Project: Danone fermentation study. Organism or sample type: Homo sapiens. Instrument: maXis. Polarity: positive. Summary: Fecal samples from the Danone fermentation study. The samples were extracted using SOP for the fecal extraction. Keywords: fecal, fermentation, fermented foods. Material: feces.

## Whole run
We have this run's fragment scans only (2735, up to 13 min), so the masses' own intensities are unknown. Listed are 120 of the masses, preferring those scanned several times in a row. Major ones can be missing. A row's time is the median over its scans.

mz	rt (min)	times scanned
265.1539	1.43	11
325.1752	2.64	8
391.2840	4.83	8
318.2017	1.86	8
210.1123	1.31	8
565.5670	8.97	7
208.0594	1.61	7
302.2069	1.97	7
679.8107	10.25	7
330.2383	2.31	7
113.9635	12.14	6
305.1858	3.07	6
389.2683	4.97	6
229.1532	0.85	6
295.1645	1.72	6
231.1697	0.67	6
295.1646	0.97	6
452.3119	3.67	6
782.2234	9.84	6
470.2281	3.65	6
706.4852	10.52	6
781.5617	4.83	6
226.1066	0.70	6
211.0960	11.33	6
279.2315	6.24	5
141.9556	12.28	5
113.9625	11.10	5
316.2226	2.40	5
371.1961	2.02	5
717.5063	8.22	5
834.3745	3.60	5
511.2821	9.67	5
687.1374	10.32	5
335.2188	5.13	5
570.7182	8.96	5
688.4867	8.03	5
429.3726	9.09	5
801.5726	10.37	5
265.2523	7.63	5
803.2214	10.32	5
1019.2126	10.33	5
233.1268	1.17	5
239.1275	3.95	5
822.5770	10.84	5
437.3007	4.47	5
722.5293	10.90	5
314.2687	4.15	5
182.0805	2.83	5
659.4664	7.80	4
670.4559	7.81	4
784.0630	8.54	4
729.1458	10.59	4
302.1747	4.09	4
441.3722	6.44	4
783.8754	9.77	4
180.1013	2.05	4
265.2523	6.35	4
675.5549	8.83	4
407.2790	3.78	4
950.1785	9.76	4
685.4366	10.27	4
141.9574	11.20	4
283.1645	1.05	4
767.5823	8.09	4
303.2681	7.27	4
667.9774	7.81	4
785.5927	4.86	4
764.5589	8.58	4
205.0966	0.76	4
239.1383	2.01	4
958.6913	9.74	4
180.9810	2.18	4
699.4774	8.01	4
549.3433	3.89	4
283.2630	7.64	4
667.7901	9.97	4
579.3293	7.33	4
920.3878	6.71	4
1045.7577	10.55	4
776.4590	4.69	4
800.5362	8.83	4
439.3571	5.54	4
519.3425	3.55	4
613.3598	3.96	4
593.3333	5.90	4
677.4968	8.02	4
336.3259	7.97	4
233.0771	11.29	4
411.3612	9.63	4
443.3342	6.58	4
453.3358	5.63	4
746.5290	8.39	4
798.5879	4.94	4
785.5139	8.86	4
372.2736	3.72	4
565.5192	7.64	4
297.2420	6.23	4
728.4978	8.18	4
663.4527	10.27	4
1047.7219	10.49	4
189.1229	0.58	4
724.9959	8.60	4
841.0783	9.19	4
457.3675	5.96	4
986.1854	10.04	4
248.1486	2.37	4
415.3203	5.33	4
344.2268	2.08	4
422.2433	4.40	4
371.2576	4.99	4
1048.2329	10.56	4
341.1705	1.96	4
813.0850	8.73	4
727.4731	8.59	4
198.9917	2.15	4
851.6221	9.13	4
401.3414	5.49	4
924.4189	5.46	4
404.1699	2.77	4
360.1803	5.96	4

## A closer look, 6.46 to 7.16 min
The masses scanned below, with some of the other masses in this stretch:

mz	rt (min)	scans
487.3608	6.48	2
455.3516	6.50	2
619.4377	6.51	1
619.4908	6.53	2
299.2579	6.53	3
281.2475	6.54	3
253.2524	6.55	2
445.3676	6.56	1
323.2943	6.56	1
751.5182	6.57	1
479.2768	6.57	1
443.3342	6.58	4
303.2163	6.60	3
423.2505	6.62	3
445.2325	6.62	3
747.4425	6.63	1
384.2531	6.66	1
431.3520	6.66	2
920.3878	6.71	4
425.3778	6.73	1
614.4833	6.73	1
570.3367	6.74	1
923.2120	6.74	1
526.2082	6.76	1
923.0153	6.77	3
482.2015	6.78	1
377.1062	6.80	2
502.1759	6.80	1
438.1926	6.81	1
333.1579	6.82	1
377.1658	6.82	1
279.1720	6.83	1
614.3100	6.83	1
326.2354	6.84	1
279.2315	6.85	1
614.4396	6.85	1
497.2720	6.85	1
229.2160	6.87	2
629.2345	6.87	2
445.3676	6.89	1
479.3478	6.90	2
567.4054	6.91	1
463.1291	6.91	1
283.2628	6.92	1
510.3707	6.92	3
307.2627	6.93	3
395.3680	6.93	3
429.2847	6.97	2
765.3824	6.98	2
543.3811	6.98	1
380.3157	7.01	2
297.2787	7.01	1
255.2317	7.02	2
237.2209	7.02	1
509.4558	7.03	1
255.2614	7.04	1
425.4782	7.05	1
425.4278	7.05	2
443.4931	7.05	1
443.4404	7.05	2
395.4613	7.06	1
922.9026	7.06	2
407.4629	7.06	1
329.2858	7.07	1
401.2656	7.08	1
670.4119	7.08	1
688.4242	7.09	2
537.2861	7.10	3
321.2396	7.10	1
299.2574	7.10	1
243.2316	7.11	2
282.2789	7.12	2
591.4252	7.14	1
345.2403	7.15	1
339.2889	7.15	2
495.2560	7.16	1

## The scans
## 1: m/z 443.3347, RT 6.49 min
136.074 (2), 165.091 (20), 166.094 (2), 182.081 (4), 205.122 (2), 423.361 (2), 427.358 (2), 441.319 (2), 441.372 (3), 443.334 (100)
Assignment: Small ions: 165.091 C10H13O2+.

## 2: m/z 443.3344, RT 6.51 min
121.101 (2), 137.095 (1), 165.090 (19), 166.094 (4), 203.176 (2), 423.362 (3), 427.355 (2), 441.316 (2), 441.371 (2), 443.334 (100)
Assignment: Likely formula C23H48O6 ([M+Na]+, ion C23H48NaO6+). Confidence 0.88. Likely class: Organooxygen compounds. This ion alone may not settle the call.
Assigned peaks: 443.334: C23H48NaO6+ (precursor); 165.090: C10H13O2+; 137.095: C9H13O+; 121.101: C9H13+

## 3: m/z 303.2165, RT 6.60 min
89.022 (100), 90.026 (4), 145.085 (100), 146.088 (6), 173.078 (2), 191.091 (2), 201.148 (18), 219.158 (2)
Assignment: The ion is C16H31O5+. Confidence 0.99.
Assigned peaks: 201.148: C11H21O3+; 145.085: C7H13O3+

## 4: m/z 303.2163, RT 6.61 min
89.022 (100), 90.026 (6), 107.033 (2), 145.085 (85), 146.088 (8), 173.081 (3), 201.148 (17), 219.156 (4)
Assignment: Likely dibutyl 2-butoxybutanedioate, CCCCOC(=O)CC(OCCCC)C(=O)OCCCC (C16H30O5, [M+H]+). Confidence 0.72.
Candidates for C16H30O5 [M+H]+, with the chance of each: dibutyl 2-butoxybutanedioate, CCCCOC(=O)CC(OCCCC)C(=O)OCCCC, p=72%; bis(2-methylpropyl) 2-(2-methylpropoxy)butanedioate, CC(C)COC(=O)CC(OCC(C)C)C(=O)OCC(C)C, p=3%; something else, p=25%
Assigned peaks: 201.148: C11H21O3+; 145.085: C7H13O3+; 89.022: C3H5O3+

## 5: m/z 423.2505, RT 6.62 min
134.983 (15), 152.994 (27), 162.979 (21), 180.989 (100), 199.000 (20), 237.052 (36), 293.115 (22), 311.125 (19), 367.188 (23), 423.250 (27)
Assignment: Likely dibutyl 2-dibutoxyphosphorylbutanedioate, CCCCOC(=O)CC(C(=O)OCCCC)P(=O)(OCCCC)OCCCC (C20H39O7P, [M+H]+). Confidence 0.76.
Candidates for C20H39O7P [M+H]+, with the chance of each: dibutyl 2-dibutoxyphosphorylbutanedioate, CCCCOC(=O)CC(C(=O)OCCCC)P(=O)(OCCCC)OCCCC, p=76%; something else, p=24%
Assigned peaks: 423.250: C20H40O7P+ (precursor); 199.000: C4H8O7P+; 180.989: C4H6O6P+; 162.979: C4H4O5P+; 152.994: C3H6O5P+; 134.983: C3H4O4P+

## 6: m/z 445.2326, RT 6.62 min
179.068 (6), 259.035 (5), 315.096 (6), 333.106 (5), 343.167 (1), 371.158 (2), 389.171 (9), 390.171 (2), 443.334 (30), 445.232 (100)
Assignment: Appears at about the same time as scan 5, and the two masses fit one molecule, C20H39O7P, as [M+H]+ there and [M+Na]+ here. The ion is then C20H39NaO7P+.

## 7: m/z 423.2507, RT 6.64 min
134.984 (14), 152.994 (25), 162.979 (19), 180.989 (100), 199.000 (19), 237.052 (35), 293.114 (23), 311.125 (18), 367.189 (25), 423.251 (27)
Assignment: Likely dibutyl 2-dibutoxyphosphorylbutanedioate, CCCCOC(=O)CC(C(=O)OCCCC)P(=O)(OCCCC)OCCCC (C20H39O7P, [M+H]+). Confidence 0.76.
Candidates for C20H39O7P [M+H]+, with the chance of each: dibutyl 2-dibutoxyphosphorylbutanedioate, CCCCOC(=O)CC(C(=O)OCCCC)P(=O)(OCCCC)OCCCC, p=76%; something else, p=24%
Assigned peaks: 423.251: C20H40O7P+ (precursor); 293.114: C12H22O6P+; 237.052: C8H14O6P+; 199.000: C4H8O7P+; 180.989: C4H6O6P+; 162.979: C4H4O5P+; 152.994: C3H6O5P+; 134.984: C3H4O4P+

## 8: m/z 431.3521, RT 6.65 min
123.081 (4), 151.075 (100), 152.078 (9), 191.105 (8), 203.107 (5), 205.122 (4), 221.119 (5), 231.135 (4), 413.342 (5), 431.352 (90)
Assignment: Formula candidates: C28H47O3+, score 0.93. Assuming C28H47O3+: fragment formulas: 205.122 C13H17O2+, 191.105 C12H15O2+, 151.075 C9H11O2+.

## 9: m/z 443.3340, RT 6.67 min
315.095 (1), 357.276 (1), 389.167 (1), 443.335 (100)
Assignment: The ion is C23H48NaO6+. This ion alone may not settle the call.

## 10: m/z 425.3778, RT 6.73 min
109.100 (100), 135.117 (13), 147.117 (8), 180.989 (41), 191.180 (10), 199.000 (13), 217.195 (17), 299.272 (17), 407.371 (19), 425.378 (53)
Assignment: The ion is C30H49O+. Confidence 0.98.
Assigned peaks: 425.378: C30H49O+ (precursor); 299.272: C22H35+; 147.117: C11H15+; 135.117: C10H15+; 109.100: C8H13+

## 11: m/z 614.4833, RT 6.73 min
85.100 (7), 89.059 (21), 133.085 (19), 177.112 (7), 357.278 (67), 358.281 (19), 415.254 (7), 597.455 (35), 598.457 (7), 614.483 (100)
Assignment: Best ion formula, uncertain: C31H68NO10+.

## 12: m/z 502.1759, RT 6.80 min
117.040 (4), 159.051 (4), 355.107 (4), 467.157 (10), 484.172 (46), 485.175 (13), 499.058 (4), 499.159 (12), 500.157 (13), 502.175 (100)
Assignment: Best ion formula, uncertain: C31H24N3O4+.

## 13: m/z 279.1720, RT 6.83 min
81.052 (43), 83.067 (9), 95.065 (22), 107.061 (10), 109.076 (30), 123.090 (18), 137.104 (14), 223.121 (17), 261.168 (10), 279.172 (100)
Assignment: Unassigned.

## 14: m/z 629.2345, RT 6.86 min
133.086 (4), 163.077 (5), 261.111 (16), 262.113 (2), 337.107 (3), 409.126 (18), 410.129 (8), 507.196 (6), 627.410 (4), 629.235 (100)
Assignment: Best ion formula, uncertain: C34H38NaO10+. Confidence 0.65.
Assigned peaks: 629.235: C34H38NaO10+ (precursor); 507.196: C27H32NaO8+; 409.126: C23H21O7+; 337.107: C20H17O5+; 261.111: C15H17O4+

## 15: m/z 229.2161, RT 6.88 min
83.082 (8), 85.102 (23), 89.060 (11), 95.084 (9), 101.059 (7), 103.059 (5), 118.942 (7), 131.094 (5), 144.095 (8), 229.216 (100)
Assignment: Likely formula C14H28O2 ([M+H]+, ion C14H29O2+).

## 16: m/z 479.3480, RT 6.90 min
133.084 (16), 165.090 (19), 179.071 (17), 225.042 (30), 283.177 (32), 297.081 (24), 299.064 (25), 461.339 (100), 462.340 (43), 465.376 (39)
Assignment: Best ion formula, uncertain: C30H48NaO3+. This ion alone may not settle the call. Some main peaks are unassigned, so the spectrum may be mixed.

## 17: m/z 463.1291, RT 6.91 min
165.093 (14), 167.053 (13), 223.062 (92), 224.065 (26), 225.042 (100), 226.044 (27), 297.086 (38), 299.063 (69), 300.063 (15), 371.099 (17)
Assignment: Reads as siloxane background ion. Confidence 0.92.

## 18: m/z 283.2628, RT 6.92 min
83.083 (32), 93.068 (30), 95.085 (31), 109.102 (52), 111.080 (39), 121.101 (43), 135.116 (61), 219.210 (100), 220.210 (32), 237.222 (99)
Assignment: Small ions: 111.080 C7H11O+, 95.085 C7H11+.

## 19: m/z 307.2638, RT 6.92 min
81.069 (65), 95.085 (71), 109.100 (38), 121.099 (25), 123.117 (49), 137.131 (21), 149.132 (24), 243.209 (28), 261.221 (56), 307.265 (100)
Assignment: Precursor loses C2H6O to 261.221. Small ions: 149.132 C11H17+, 137.131 C10H17+, 95.085 C7H11+, 81.069 C6H9+.

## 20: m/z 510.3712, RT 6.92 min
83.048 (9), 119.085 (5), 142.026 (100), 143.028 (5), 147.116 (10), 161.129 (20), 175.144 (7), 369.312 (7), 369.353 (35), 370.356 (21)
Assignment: Likely formula C29H52NO4P ([M+H]+, ion C29H53NO4P+). This scan alone may not settle the call. Confidence 0.71.
Candidates for C29H52NO4P [M+H]+, with the chance of each: CC(C)CCCC(C)C1CCC2C3CC=C4CC(OP(=O)(O)OCCN)CCC4(C)C3CCC12C, p=12%; something else, p=88%
Assigned peaks: 369.312: C26H41O+; 147.116: C11H15+; 142.026: C2H9NO4P+; 119.085: C9H11+

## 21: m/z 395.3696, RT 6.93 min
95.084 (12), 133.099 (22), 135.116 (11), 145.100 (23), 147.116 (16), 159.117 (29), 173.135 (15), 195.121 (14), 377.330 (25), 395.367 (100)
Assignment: Small ions: 147.116 C11H15+, 145.100 C11H13+, 135.116 C10H15+, 95.084 C7H11+.

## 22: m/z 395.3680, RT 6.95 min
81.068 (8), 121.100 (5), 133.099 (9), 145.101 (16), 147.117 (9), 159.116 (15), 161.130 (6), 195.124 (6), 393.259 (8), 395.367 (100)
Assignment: Best ion formula, uncertain: C29H47+. This scan alone may not settle the call.

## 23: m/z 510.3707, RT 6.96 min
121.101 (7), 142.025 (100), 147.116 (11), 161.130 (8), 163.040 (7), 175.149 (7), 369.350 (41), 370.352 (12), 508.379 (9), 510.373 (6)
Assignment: Likely CC(C)CCCC(C)C1CCC2C3CC=C4CC(OP(=O)(O)OCCN)CCC4(C)C3CCC12C or a close isomer (C29H52NO4P, [M+H]+). Confidence 0.74. Likely class: Steroids and steroid derivatives.
Candidates for C29H52NO4P [M+H]+, with the chance of each: CC(C)CCCC(C)C1CCC2C3CC=C4CC(OP(=O)(O)OCCN)CCC4(C)C3CCC12C, p=34%; something else, p=66%
Assigned peaks: 510.373: C29H53NO4P+ (precursor); 369.350: C27H45+; 147.116: C11H15+; 142.025: C2H9NO4P+; 121.101: C9H13+

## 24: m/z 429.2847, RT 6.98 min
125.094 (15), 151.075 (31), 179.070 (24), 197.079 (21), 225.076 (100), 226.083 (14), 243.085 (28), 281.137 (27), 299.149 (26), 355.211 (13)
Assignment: The ion is C23H41O7+. This scan alone may not settle the call.

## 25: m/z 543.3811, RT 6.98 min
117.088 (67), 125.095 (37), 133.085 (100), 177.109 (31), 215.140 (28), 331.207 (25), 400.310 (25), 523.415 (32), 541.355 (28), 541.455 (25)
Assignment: Small ions: 133.085 C6H13O3+, 125.095 C8H13O+.

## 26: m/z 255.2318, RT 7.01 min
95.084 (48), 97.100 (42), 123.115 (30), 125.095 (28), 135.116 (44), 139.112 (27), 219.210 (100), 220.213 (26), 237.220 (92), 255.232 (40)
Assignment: The ion is C16H31O2+. Confidence 1.00.
Assigned peaks: 255.232: C16H31O2+ (precursor); 237.220: C16H29O+ (loss of H2O); 219.210: C16H27+ (loss of 2 H2O); 139.112: C9H15O+; 135.116: C10H15+; 125.095: C8H13O+; 97.100: C7H13+

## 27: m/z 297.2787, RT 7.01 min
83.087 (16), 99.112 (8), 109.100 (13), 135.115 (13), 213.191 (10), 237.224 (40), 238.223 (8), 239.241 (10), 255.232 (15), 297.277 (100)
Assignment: The ion is C19H37O2+.

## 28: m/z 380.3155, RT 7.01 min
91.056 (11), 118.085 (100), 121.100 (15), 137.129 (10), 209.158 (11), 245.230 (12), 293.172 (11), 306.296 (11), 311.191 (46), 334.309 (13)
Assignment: A weak lead: FA 18:2 amide of valine, C23H41NO3, [M+H]+. Confidence 0.58.
Assigned peaks: 334.309: C22H40NO+ (loss of CH2O2); 121.100: C9H13+; 118.085: C5H12NO2+

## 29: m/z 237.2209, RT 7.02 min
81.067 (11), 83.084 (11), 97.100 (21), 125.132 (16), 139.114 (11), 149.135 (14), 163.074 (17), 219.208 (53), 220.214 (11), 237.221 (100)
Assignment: Likely formula C16H28O ([M+H]+, ion C16H29O+).

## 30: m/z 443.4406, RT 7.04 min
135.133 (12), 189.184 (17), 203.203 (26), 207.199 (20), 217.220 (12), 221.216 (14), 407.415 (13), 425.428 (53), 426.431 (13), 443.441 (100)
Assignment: Precursor loses H2O to 425.428.

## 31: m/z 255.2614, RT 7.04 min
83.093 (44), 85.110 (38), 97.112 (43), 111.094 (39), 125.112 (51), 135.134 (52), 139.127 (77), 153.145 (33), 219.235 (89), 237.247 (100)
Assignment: Unknown.

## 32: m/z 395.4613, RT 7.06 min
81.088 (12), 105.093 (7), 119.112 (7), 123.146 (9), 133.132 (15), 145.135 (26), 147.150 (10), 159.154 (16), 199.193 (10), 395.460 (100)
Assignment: Small ions: 133.132 C6H17N2O+.

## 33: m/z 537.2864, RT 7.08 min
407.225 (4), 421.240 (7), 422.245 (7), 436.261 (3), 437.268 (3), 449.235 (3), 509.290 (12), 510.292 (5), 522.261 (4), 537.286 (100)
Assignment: Likely formula C33H36N4O3 ([M+H]+, ion C33H37N4O3+). Confidence 0.81. Likely class: Tetrapyrroles and derivatives.
Assigned peaks: 537.286: C33H37N4O3+ (precursor); 522.261: C32H34N4O3+•; 509.290: C32H37N4O2+ (loss of CO); 437.268: C29H33N4+; 436.261: C31H34NO+

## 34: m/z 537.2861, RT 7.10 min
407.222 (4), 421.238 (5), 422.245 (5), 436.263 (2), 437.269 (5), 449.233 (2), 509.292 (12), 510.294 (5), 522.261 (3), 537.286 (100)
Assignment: Likely formula C33H36N4O3 ([M+H]+, ion C33H37N4O3+). Confidence 0.81. Likely class: Tetrapyrroles and derivatives.
Assigned peaks: 537.286: C33H37N4O3+ (precursor); 522.261: C32H34N4O3+•; 449.233: C31H31NO2+•; 437.269: C29H33N4+; 436.263: C31H34NO+; 422.245: C30H32NO+; 421.238: C30H31NO+•

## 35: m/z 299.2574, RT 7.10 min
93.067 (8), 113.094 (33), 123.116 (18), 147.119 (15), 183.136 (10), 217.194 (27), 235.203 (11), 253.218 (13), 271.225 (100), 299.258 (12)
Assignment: The ion is C18H35O3+. Confidence 0.98.
Assigned peaks: 299.258: C18H35O3+ (precursor); 271.225: C16H31O3+ (loss of C2H4); 217.194: C16H25+; 123.116: C9H15+

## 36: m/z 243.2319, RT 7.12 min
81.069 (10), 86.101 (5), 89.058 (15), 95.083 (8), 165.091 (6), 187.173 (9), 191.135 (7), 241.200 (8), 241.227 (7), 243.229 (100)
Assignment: Likely formula C15H30O2 ([M+H]+, ion C15H31O2+).

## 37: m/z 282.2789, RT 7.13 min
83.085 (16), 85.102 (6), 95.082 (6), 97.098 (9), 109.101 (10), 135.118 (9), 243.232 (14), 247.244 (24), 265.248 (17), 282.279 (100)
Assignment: The ion is C18H36NO+.

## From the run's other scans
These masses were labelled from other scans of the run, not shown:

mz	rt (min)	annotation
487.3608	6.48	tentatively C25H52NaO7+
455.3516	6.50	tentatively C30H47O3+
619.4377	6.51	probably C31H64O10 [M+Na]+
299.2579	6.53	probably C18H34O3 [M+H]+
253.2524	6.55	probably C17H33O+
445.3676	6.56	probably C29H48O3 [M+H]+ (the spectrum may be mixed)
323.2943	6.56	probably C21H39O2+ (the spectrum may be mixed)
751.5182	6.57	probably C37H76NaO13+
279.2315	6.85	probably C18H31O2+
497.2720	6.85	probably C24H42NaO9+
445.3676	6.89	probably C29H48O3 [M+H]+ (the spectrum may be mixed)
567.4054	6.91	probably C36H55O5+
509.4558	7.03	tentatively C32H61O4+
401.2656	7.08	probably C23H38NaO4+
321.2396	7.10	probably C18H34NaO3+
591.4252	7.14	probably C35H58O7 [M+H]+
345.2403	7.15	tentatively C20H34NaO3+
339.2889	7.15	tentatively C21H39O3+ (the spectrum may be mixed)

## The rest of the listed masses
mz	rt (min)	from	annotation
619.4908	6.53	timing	probably [2M+Na]+ of the molecule that gives 299.2579 (C18H34O3)
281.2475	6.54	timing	probably [M+H-H2O]+ of the molecule that gives 299.2579 (C18H34O3)
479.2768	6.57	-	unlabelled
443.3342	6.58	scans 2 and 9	probably C23H48O6 [M+Na]+
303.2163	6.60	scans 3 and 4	likely dibutyl 2-butoxybutanedioate, C16H30O5 [M+H]+, usually a lab contaminant
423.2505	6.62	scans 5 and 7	likely dibutyl 2-dibutoxyphosphorylbutanedioate, C20H39O7P [M+H]+, usually a lab contaminant
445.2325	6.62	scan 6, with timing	probably [M+Na]+ of the molecule that gives 423.2505 (likely dibutyl 2-dibutoxyphosphorylbutanedioate), usually a lab contaminant
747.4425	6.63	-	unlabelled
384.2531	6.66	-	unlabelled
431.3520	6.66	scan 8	unlabelled
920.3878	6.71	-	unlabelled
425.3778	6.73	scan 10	C30H49O+
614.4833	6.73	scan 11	tentatively C31H68NO10+
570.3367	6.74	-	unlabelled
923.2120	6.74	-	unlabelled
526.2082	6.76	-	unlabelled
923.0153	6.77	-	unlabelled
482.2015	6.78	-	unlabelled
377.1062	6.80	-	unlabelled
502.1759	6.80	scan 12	tentatively C31H24N3O4+
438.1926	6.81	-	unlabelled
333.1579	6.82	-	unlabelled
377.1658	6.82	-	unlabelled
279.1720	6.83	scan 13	unlabelled
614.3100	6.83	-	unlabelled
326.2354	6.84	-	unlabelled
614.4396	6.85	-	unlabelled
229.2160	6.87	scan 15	probably C14H28O2 [M+H]+
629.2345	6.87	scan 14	tentatively C34H38NaO10+
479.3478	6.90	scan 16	tentatively C30H48NaO3+ (the spectrum may be mixed)
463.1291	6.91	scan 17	probably a siloxane background ion
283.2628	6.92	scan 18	unlabelled
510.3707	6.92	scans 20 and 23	likely CC(C)CCCC(C)C1CCC2C3CC=C4CC(OP(=O)(O)OCCN)CCC4(C)C3CCC12C or an isomer, C29H52NO4P [M+H]+
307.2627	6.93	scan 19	unlabelled
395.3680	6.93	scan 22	tentatively C29H47+
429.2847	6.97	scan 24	probably C23H41O7+
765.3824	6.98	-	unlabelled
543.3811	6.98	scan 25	unlabelled
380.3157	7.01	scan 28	tentatively FA 18:2 amide of valine, C23H41NO3 [M+H]+
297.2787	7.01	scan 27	probably C19H37O2+
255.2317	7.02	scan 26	C16H31O2+
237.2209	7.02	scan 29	probably C16H28O [M+H]+
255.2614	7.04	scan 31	unlabelled
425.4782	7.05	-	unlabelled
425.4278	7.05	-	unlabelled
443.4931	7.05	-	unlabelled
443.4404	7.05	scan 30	unlabelled
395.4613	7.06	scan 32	unlabelled
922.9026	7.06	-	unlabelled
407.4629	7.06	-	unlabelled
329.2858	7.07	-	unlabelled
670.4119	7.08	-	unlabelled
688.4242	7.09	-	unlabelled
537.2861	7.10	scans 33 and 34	probably C33H36N4O3 [M+H]+
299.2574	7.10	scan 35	C18H35O3+
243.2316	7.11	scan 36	probably C15H30O2 [M+H]+
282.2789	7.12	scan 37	probably C18H36NO+
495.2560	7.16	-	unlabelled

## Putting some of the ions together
- At 6.53 min, 3 masses probably come from one molecule, C18H34O3: 299.2579 [M+H]+, 281.2475 [M+H-H2O]+ and 619.4908 [2M+Na]+.
- At 6.62 min, 2 masses probably come from one molecule, likely dibutyl 2-dibutoxyphosphorylbutanedioate (C20H39O7P), usually a lab contaminant: 423.2505 [M+H]+ and 445.2325 [M+Na]+.